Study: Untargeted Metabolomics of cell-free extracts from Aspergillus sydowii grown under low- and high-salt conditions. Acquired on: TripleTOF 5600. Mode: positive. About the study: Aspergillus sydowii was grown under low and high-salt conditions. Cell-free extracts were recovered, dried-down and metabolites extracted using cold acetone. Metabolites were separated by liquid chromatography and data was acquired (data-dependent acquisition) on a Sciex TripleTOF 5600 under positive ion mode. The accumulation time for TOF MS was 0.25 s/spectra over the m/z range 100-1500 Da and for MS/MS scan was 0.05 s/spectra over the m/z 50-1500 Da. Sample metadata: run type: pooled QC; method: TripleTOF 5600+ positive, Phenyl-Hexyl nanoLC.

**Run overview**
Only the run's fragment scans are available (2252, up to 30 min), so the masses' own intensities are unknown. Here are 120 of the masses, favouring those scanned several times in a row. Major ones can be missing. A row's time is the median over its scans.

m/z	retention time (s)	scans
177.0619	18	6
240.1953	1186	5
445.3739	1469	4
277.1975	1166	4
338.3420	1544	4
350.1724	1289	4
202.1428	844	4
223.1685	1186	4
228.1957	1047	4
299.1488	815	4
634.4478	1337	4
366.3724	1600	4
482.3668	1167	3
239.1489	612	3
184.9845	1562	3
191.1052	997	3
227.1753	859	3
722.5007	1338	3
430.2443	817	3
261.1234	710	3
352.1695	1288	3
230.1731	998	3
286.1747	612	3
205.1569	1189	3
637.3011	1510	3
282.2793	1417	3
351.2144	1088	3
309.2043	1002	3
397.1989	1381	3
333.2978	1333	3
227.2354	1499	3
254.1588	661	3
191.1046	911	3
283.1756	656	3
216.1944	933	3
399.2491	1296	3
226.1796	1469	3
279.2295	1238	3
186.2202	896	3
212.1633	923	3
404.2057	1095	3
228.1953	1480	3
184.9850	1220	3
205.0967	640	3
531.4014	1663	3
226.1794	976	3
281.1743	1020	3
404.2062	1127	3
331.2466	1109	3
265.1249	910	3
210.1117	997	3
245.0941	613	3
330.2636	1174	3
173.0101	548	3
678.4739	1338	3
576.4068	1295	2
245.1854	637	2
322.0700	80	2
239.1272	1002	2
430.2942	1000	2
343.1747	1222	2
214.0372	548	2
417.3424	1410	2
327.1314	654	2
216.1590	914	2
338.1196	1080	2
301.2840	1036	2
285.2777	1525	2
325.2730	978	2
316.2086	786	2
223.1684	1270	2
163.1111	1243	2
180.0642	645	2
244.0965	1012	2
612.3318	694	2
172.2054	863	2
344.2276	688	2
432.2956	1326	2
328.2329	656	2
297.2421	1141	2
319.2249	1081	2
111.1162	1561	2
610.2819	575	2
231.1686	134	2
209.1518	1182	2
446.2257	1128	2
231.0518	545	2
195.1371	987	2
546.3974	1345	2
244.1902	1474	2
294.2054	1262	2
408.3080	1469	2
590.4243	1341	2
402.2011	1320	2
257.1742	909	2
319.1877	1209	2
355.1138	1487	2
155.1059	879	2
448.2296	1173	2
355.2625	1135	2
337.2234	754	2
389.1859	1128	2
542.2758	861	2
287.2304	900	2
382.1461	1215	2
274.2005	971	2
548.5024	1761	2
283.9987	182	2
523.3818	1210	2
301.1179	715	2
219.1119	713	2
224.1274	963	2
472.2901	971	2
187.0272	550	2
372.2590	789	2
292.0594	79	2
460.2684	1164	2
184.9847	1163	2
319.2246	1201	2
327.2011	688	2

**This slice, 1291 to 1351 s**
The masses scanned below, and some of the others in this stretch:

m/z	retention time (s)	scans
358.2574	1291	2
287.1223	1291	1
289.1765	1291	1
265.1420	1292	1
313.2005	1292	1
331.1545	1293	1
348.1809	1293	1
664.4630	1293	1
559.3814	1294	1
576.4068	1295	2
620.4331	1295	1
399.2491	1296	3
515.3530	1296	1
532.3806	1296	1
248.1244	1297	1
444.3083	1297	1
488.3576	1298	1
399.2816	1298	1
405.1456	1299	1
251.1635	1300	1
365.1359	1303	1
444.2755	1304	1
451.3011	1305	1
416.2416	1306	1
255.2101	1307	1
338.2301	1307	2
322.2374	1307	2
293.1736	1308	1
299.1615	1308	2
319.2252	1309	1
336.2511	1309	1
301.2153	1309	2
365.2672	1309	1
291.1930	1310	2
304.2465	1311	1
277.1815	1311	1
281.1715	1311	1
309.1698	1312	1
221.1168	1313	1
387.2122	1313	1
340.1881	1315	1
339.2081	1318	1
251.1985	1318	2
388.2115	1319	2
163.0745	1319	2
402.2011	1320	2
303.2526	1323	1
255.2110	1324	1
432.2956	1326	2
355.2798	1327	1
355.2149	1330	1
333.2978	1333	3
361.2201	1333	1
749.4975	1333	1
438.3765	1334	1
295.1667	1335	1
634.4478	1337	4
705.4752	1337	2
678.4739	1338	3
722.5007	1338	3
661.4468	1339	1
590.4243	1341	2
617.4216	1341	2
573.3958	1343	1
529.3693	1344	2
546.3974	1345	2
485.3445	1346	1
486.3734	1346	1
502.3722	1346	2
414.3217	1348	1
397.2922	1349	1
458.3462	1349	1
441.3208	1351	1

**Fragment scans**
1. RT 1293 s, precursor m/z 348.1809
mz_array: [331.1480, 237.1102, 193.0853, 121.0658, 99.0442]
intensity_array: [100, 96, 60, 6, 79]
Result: Likely formula C19H22O5 ([M+NH4]+, ion C19H26NO5+).
Peak assignments:
237.1102 = C13H17O4+
193.0853 = C11H13O3+
121.0658 = C8H9O+
99.0442 = C5H7O2+
Ranked candidates for C19H22O5 [M+NH4]+:
O=C(CCOCCOc1ccccc1)OCCOc1ccccc1 (in silico): 0.19
something else: 0.81

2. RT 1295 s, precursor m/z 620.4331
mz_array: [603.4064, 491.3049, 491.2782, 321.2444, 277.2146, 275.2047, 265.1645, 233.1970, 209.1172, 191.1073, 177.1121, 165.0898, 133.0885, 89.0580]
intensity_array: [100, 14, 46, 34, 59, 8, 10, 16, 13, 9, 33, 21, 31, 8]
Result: Ion formula C32H62NO10+; adduct and structure open. Likely class: Benzene and substituted derivatives.
Peak assignments:
603.4064 = C32H59O10+ loss of NH3
321.2444 = C20H33O3+
277.2146 = C18H29O2+
265.1645 = C12H25O6+
209.1172 = C12H17O3+
191.1073 = C12H15O2+
177.1121 = C8H17O4+
165.0898 = C10H13O2+

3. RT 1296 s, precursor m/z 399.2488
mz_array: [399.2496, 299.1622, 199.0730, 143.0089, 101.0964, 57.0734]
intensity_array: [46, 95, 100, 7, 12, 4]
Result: Level 2: Tri(butoxyethyl)phosphate | C18H39O7P | [M+H]+ | CCCCOCCOP(=O)(OCCOCCCC)OCCOCCCC. Belongs to Organic phosphoric acids and derivatives.
Peak assignments:
399.2496 = C18H40O7P+ (precursor)
299.1622 = C12H28O6P+ (*OP(=O)(OCCOCCCC)OCCOCCCC)
199.0730 = C6H16O5P+
101.0964 = C6H13O+ (*CCOCCCC)

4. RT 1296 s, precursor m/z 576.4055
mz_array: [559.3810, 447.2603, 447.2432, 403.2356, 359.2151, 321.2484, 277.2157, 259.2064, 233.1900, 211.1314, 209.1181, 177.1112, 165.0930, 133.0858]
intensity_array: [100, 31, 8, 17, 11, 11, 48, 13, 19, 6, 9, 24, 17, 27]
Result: [M+NH4]+ of C30H54O9; best candidate, uncertain: Anapoe-X-114, CC(C)(C)CC(C)(C)c1ccc(OCCOCCOCCOCCOCCOCCOCCOCCO)cc1. Likely class: Benzene and substituted derivatives.
Peak assignments:
559.3810 = C30H55O9+ loss of NH3
447.2603 = C22H39O9+
403.2356 = C20H35O8+
277.2157 = C18H29O2+
259.2064 = C18H27O+
233.1900 = C16H25O+
211.1314 = C12H19O3+
209.1181 = C12H17O3+
177.1112 = C8H17O4+
133.0858 = C6H13O3+
Ranked candidates for C30H54O9 [M+NH4]+:
Anapoe-X-114, CC(C)(C)CC(C)(C)c1ccc(OCCOCCOCCOCCOCCOCCOCCOCCO)cc1: 0.65
something else: 0.35

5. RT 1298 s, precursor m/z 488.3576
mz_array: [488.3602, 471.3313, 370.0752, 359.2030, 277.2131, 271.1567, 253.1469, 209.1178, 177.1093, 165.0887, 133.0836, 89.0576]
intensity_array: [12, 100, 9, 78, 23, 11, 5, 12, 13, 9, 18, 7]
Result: Ion formula probably C26H50NO7+. This spectrum alone may not be enough to confirm it.

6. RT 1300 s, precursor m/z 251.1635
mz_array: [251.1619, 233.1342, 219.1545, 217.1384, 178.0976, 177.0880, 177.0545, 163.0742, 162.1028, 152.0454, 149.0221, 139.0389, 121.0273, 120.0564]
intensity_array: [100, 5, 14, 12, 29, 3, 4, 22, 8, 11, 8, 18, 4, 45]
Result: Likely formula C15H22O3 ([M+H]+, ion C15H23O3+). Likely class: Benzene and substituted derivatives.
Peak assignments:
251.1619 = C15H23O3+ (precursor)
163.0742 = C10H11O2+ loss of C5H12O
139.0389 = C7H7O3+
121.0273 = C7H5O2+
Ranked candidates for C15H22O3 [M+H]+:
2-Ethylhexyl salicylate, CCCCC(CC)COC(=O)c1ccccc1O: 0.34
Octylparaben, CCCCCCCCOC(=O)c1ccc(O)cc1: 0.16
tert-butyl 4-tert-butylbenzenecarboperoxoate, CC(C)(C)OOC(=O)c1ccc(C(C)(C)C)cc1: 0.08
3,5-Di-Tert-Butyl-4-Hydroxybenzoic Acid, CC(C)(C)c1cc(C(=O)O)cc(C(C)(C)C)c1O: 0.06
butyl 4-tert-butylbenzenecarboperoxoate, CCCCOOC(=O)c1ccc(C(C)(C)C)cc1: 0.04
something else: 0.32

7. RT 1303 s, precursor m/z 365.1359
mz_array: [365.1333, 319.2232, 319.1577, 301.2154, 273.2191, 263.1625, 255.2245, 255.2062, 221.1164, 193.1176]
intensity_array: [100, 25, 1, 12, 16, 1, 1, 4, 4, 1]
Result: Ion formula probably C20H22NaO5+. Another ion of the same compound would help confirm this.

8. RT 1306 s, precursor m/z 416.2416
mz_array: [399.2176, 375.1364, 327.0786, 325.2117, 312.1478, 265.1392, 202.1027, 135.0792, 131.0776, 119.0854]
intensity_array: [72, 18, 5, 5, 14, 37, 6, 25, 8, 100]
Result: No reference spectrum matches. Formula: undetermined. Neutral losses: NH3 to 399.2176. Small ions: 119.0854 C9H11+.

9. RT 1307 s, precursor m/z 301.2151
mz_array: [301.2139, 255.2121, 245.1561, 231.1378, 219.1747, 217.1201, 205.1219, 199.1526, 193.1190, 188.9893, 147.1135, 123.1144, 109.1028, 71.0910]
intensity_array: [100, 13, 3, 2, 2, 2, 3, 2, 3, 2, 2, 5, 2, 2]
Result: Likely formula C20H28O2 ([M+H]+, ion C20H29O2+).

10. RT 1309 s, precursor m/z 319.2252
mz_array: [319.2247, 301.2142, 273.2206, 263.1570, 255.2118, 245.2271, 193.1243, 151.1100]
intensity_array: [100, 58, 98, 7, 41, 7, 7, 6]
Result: Ion formula C20H31O3+; adduct and structure open. Likely class: Prenol lipids.
Peak assignments:
319.2247 = C20H31O3+ (precursor)
301.2142 = C20H29O2+ loss of H2O
273.2206 = C19H29O+ loss of CH2O2
255.2118 = C19H27+ loss of CH2O2 + H2O
245.2271 = C18H29+ loss of C2H2O3

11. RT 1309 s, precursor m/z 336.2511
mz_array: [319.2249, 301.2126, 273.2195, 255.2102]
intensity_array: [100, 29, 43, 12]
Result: [M+NH4]+ of C20H30O3; best candidate, uncertain: Isosteviol, CC12CCC3C(CCC4C(C)(C(=O)O)CCCC34C)(CC1=O)C2.
Peak assignments:
319.2249 = C20H31O3+ loss of NH3
273.2195 = C19H29O+ loss of CH5NO2
255.2102 = C19H27+
Ranked candidates for C20H30O3 [M+NH4]+:
Isosteviol, CC12CCC3C(CCC4C(C)(C(=O)O)CCCC34C)(CC1=O)C2: 0.61
something else: 0.39

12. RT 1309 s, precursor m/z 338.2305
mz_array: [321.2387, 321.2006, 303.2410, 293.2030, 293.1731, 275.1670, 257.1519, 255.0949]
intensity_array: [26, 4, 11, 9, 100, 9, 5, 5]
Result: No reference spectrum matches. Formula candidates: C19H32NO4+ 0.54. Under C19H32NO4+: peaks explained: 293.1731 C17H25O4+, 257.1519 C17H21O2+. Neutral losses: C2H7N to 293.1731.

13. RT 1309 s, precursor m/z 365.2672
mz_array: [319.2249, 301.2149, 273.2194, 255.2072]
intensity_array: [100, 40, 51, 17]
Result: Likely formula C22H36O4 ([M+H]+, ion C22H37O4+). Likely class: Prenol lipids.
Peak assignments:
319.2249 = C20H31O3+ loss of C2H6O
301.2149 = C20H29O2+
273.2194 = C19H29O+ loss of C3H8O3

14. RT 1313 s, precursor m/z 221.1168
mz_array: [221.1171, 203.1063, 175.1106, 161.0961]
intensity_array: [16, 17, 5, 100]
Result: Ion formula C13H17O3+; adduct and structure open.
Peak assignments:
221.1171 = C13H17O3+ (precursor)
203.1063 = C13H15O2+ loss of H2O
175.1106 = C12H15O+ loss of CH2O2
161.0961 = C11H13O+ loss of C2H4O2

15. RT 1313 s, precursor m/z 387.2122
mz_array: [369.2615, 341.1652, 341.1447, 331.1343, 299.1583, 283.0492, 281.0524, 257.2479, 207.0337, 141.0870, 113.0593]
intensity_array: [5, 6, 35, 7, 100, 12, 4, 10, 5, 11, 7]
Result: Ion formula probably C21H32NaO5+. Another ion of the same compound would help confirm this. Some main peaks are unassigned, so the spectrum may be mixed.

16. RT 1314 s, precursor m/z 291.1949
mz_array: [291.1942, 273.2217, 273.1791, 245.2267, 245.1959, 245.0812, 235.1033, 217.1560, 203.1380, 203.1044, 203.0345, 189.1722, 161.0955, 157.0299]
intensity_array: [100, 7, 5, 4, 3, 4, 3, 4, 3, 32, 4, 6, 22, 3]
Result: Ion formula probably C18H27O3+.

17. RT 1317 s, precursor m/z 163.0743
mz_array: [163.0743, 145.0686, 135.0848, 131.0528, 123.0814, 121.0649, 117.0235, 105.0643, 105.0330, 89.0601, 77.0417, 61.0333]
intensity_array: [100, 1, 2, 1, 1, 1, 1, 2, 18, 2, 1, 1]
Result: Likely formula C10H10O2 ([M+H]+, ion C10H11O2+).
Peak assignments:
163.0743 = C10H11O2+ (precursor)
121.0649 = C8H9O+ loss of C2H2O
105.0330 = C7H5O+ loss of C3H6O

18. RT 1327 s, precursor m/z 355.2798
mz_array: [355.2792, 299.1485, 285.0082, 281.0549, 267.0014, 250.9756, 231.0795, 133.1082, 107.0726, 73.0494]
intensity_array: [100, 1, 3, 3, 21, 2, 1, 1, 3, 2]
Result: Reads as siloxane background ion.

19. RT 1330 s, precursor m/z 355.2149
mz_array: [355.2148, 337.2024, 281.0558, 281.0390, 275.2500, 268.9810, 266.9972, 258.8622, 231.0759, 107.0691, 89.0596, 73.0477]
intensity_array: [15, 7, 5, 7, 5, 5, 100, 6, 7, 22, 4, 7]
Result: Reads as siloxane background ion.

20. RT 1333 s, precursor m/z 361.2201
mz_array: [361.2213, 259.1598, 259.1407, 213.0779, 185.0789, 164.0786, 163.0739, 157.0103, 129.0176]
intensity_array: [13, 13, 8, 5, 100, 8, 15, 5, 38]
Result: [M+H]+, C18H32O7, CCCCOC(=O)CC(O)(CC(=O)OCCCC)C(=O)OCCCC, Tributyl citrate [level 2]. Compound class: Carboxylic acids and derivatives.
Peak assignments:
361.2213 = C18H33O7+ (precursor)
129.0176 = C5H5O4+

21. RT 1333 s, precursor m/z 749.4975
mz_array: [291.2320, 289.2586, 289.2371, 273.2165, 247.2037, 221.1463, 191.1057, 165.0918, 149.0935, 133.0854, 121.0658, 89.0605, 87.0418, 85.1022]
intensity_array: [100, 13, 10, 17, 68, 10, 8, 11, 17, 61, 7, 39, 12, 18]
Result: Ion formula probably C39H73O13+.
Peak assignments:
291.2320 = C19H31O2+
289.2371 = C16H33O4+
247.2037 = C17H27O+
191.1057 = C12H15O2+
165.0918 = C10H13O2+
133.0854 = C6H13O3+
121.0658 = C8H9O+
89.0605 = C4H9O2+
85.1022 = C6H13+

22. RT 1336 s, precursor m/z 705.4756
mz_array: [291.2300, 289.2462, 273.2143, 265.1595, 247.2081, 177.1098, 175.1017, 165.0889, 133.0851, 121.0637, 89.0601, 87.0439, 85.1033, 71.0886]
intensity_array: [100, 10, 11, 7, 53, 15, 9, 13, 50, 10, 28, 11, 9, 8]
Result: Ion formula C37H69O12+; adduct and structure open. Another ion of the same compound would help confirm this.
Peak assignments:
291.2300 = C19H31O2+
265.1595 = C19H21O+
133.0851 = C6H13O3+
121.0637 = C8H9O+
89.0601 = C4H9O2+
87.0439 = C4H7O2+

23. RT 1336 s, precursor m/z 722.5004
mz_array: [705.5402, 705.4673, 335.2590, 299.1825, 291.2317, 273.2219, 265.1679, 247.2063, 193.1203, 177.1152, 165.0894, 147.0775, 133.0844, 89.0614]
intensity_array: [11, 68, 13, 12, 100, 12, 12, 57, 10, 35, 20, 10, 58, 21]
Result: Ion formula C37H72NO12+; adduct and structure open. Likely class: Phenol ethers.
Peak assignments:
335.2590 = C21H35O3+
291.2317 = C19H31O2+
273.2219 = C19H29O+
247.2063 = C17H27O+

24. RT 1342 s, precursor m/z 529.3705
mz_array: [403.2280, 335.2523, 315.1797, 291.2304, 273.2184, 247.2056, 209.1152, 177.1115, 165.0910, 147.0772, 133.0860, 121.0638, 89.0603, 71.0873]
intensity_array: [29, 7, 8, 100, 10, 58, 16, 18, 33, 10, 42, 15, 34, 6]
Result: Likely formula C29H52O8 ([M+H]+, ion C29H53O8+).
Peak assignments:
315.1797 = C16H27O6+
291.2304 = C19H31O2+
247.2056 = C17H27O+
165.0910 = C10H13O2+
121.0638 = C8H9O+
Ranked candidates for C29H52O8 [M+H]+:
CCCCCCCCCc1ccc(OCCOCCOCCOCCOCCOCCOCCO)cc1: 0.38
CCCCCCC(C)(C)c1ccc(OCCOCCOCCOCCOCCOCCOCCO)cc1: 0.07
CCCCCCCCCc1ccccc1OCCOCCOCCOCCOCCOCCOCCO: 0.05
something else: 0.50

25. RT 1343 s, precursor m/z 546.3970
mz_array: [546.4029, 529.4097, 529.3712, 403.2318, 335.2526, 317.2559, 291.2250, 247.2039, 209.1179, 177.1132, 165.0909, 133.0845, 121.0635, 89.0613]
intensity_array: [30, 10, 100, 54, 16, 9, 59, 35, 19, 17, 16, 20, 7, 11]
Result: Appears at about the same time as scan 24, and the two masses fit one molecule, C29H52O8, as [M+H]+ there and [M+NH4]+ here. That would make the ion C29H56NO8+.
Peak assignments:
546.4029 = C29H56NO8+ (precursor)
529.3712 = C29H53O8+ loss of NH3
403.2318 = C20H35O8+
247.2039 = C17H27O+
209.1179 = C12H17O3+
165.0909 = C10H13O2+
121.0635 = C8H9O+
Ranked candidates for C29H52O8 [M+NH4]+:
CCCCCCC(C)(C)c1ccc(OCCOCCOCCOCCOCCOCCOCCO)cc1: 0.31
CCCCCCCCCc1ccc(OCCOCCOCCOCCOCCOCCOCCO)cc1: 0.15
CCC(C)CCC(CC)c1ccc(OCCOCCOCCOCCOCCOCCOCCO)cc1: 0.05
CC(C)CCCCCCc1ccc(OCCOCCOCCOCCOCCOCCOCCO)cc1: 0.04
something else: 0.45

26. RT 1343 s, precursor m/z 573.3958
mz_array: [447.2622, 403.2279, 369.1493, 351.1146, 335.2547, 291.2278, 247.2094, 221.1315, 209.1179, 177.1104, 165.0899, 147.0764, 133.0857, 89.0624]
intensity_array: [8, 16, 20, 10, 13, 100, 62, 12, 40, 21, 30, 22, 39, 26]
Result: Ion formula probably C31H57O9+. Another ion of the same compound would help confirm this. Some main peaks are unassigned, so the spectrum may be mixed.

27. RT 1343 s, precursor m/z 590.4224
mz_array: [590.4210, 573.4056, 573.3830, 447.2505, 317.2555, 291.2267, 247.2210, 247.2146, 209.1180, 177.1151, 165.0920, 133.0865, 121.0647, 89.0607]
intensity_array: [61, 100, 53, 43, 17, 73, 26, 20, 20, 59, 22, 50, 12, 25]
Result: Ion formula probably C31H60NO9+.

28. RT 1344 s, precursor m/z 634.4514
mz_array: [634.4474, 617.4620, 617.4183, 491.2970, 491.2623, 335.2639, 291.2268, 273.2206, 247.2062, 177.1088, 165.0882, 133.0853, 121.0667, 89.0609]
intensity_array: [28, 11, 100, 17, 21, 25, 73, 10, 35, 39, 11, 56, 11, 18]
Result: Ion formula C33H64NO10+; adduct and structure open. A better scan would help confirm this.

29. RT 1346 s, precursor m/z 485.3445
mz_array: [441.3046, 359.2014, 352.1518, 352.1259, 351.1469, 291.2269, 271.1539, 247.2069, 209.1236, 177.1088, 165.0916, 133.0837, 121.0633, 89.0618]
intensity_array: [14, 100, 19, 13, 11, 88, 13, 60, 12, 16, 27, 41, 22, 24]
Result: Ion formula probably C27H49O7+. A better scan would help confirm this. Some main peaks are unassigned, so the spectrum may be mixed.

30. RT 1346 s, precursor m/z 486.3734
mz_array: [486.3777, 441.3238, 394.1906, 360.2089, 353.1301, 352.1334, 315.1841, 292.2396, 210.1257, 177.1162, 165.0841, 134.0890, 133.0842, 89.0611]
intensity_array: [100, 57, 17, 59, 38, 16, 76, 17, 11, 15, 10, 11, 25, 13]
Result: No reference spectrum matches. Formula: undetermined. Small ions: 89.0611 C4H9O2+. Possible markers: 89.0611 (polyethylene glycol unit).

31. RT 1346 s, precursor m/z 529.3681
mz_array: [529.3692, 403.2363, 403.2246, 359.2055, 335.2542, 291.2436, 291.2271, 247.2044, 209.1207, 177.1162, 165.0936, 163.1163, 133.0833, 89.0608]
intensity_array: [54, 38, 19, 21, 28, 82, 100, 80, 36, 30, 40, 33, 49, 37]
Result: Ion formula probably C29H53O8+. A better scan would help confirm this. Some main peaks are unassigned, so the spectrum may be mixed.

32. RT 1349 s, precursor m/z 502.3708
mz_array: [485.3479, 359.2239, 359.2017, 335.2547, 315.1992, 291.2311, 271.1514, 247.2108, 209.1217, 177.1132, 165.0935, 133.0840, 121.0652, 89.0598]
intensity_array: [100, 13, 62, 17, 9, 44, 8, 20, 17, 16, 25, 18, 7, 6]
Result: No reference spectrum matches. Formula: undetermined. Neutral losses: NH3 to 485.3479. Small ions: 89.0598 C4H9O2+.

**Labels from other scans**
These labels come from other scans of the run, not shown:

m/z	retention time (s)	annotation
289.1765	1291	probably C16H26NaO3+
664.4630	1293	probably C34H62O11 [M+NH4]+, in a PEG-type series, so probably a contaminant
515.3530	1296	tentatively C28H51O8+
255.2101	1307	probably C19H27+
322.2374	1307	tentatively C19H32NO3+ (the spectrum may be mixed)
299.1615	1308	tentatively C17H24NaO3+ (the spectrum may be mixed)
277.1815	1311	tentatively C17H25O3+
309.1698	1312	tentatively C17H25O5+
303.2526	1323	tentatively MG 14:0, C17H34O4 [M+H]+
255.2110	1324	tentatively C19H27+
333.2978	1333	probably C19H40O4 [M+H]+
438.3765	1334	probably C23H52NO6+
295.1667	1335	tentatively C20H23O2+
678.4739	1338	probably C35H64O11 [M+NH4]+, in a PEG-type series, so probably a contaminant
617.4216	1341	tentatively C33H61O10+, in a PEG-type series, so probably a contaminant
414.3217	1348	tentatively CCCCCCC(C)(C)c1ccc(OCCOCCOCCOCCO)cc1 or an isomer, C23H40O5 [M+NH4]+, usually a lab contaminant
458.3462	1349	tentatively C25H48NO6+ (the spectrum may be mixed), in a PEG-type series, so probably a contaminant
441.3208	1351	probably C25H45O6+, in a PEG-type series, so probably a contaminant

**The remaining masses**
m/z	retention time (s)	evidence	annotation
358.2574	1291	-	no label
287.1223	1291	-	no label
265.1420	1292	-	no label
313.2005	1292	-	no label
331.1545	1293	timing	probably [M+H]+ of the molecule that gives 348.1809 (C19H22O5)
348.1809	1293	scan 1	probably C19H22O5 [M+NH4]+
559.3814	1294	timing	probably [M+H]+ of the molecule that gives 576.4068 (tentatively Anapoe-X-114), usually a lab contaminant
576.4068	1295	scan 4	tentatively Anapoe-X-114, C30H54O9 [M+NH4]+, usually a lab contaminant
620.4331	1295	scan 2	C32H62NO10+, in a PEG-type series, so probably a contaminant
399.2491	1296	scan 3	putatively Tri(butoxyethyl)phosphate, C18H39O7P [M+H]+, usually a lab contaminant
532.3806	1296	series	likely an ethoxylated polymer, one of a series with steps of C2H4O
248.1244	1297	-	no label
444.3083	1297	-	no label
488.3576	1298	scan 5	tentatively C26H50NO7+, in a PEG-type series, so probably a contaminant
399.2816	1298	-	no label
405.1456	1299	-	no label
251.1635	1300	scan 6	probably C15H22O3 [M+H]+
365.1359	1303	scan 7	tentatively C20H22NaO5+
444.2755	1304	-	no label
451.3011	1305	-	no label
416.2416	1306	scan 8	no label
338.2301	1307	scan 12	no label
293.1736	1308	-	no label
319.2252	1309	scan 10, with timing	probably [M+H]+ of the molecule that gives 336.2511 (tentatively Isosteviol)
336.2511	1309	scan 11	tentatively Isosteviol, C20H30O3 [M+NH4]+
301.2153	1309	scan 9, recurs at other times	probably C20H28O2 [M+H]+ (perhaps background, or a peak's tail)
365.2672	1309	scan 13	probably C22H36O4 [M+H]+
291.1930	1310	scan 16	tentatively C18H27O3+
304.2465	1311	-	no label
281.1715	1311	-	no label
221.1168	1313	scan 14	C13H17O3+
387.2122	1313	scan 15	tentatively C21H32NaO5+ (the spectrum may be mixed)
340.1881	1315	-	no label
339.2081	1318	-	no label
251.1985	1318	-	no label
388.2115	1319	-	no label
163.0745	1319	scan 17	probably C10H10O2 [M+H]+
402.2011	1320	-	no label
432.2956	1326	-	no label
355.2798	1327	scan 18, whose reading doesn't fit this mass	no label
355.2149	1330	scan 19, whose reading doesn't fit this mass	no label
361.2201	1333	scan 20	putatively Tributyl citrate, C18H32O7 [M+H]+, usually a lab contaminant
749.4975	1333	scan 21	tentatively C39H73O13+, in a PEG-type series, so probably a contaminant
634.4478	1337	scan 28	probably C33H64NO10+, in a PEG-type series, so probably a contaminant
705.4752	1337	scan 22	probably C37H69O12+, in a PEG-type series, so probably a contaminant
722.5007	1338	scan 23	C37H72NO12+, in a PEG-type series, so probably a contaminant
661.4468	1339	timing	probably [M+H]+ of the molecule that gives 678.4739 (C35H64O11), in a PEG-type series, so probably a contaminant
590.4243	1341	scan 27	tentatively C31H60NO9+, in a PEG-type series, so probably a contaminant
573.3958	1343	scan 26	tentatively C31H57O9+ (the spectrum may be mixed), in a PEG-type series, so probably a contaminant
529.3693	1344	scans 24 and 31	probably C29H52O8 [M+H]+, in a PEG-type series, so probably a contaminant
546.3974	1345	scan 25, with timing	probably [M+NH4]+ of the molecule that gives 529.3693 (C29H52O8), in a PEG-type series, so probably a contaminant
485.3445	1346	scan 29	tentatively C27H49O7+ (the spectrum may be mixed), in a PEG-type series, so probably a contaminant
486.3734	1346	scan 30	no label
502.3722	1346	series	likely an ethoxylated polymer, one of a series with steps of C2H4O
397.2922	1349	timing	probably [M+H]+ of the molecule that gives 414.3217 (tentatively CCCCCCC(C)(C)c1ccc(OCCOCCOCCOCCO)cc1 or an isomer), usually a lab contaminant

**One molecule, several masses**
- At 1293 s, 2 masses probably come from one molecule, C19H22O5: 348.1809 [M+NH4]+ and 331.1545 [M+H]+.
- At 1295 s, 2 masses probably come from one molecule, tentatively Anapoe-X-114 (C30H54O9), usually a lab contaminant: 576.4068 [M+NH4]+ and 559.3814 [M+H]+.
- At 1309 s, 2 masses probably come from one molecule, tentatively Isosteviol (C20H30O3): 336.2511 [M+NH4]+ and 319.2252 [M+H]+.
- At 1338 s, 2 masses probably come from one molecule, C35H64O11, in a PEG-type series, so probably a contaminant: 678.4739 [M+NH4]+ and 661.4468 [M+H]+.
- At 1344 s, 2 masses probably come from one molecule, C29H52O8, in a PEG-type series, so probably a contaminant: 529.3693 [M+H]+ and 546.3974 [M+NH4]+.
- At 1348 s, 2 masses probably come from one molecule, tentatively CCCCCCC(C)(C)c1ccc(OCCOCCOCCOCCO)cc1 or an isomer (C23H40O5), usually a lab contaminant: 414.3217 [M+NH4]+ and 397.2922 [M+H]+.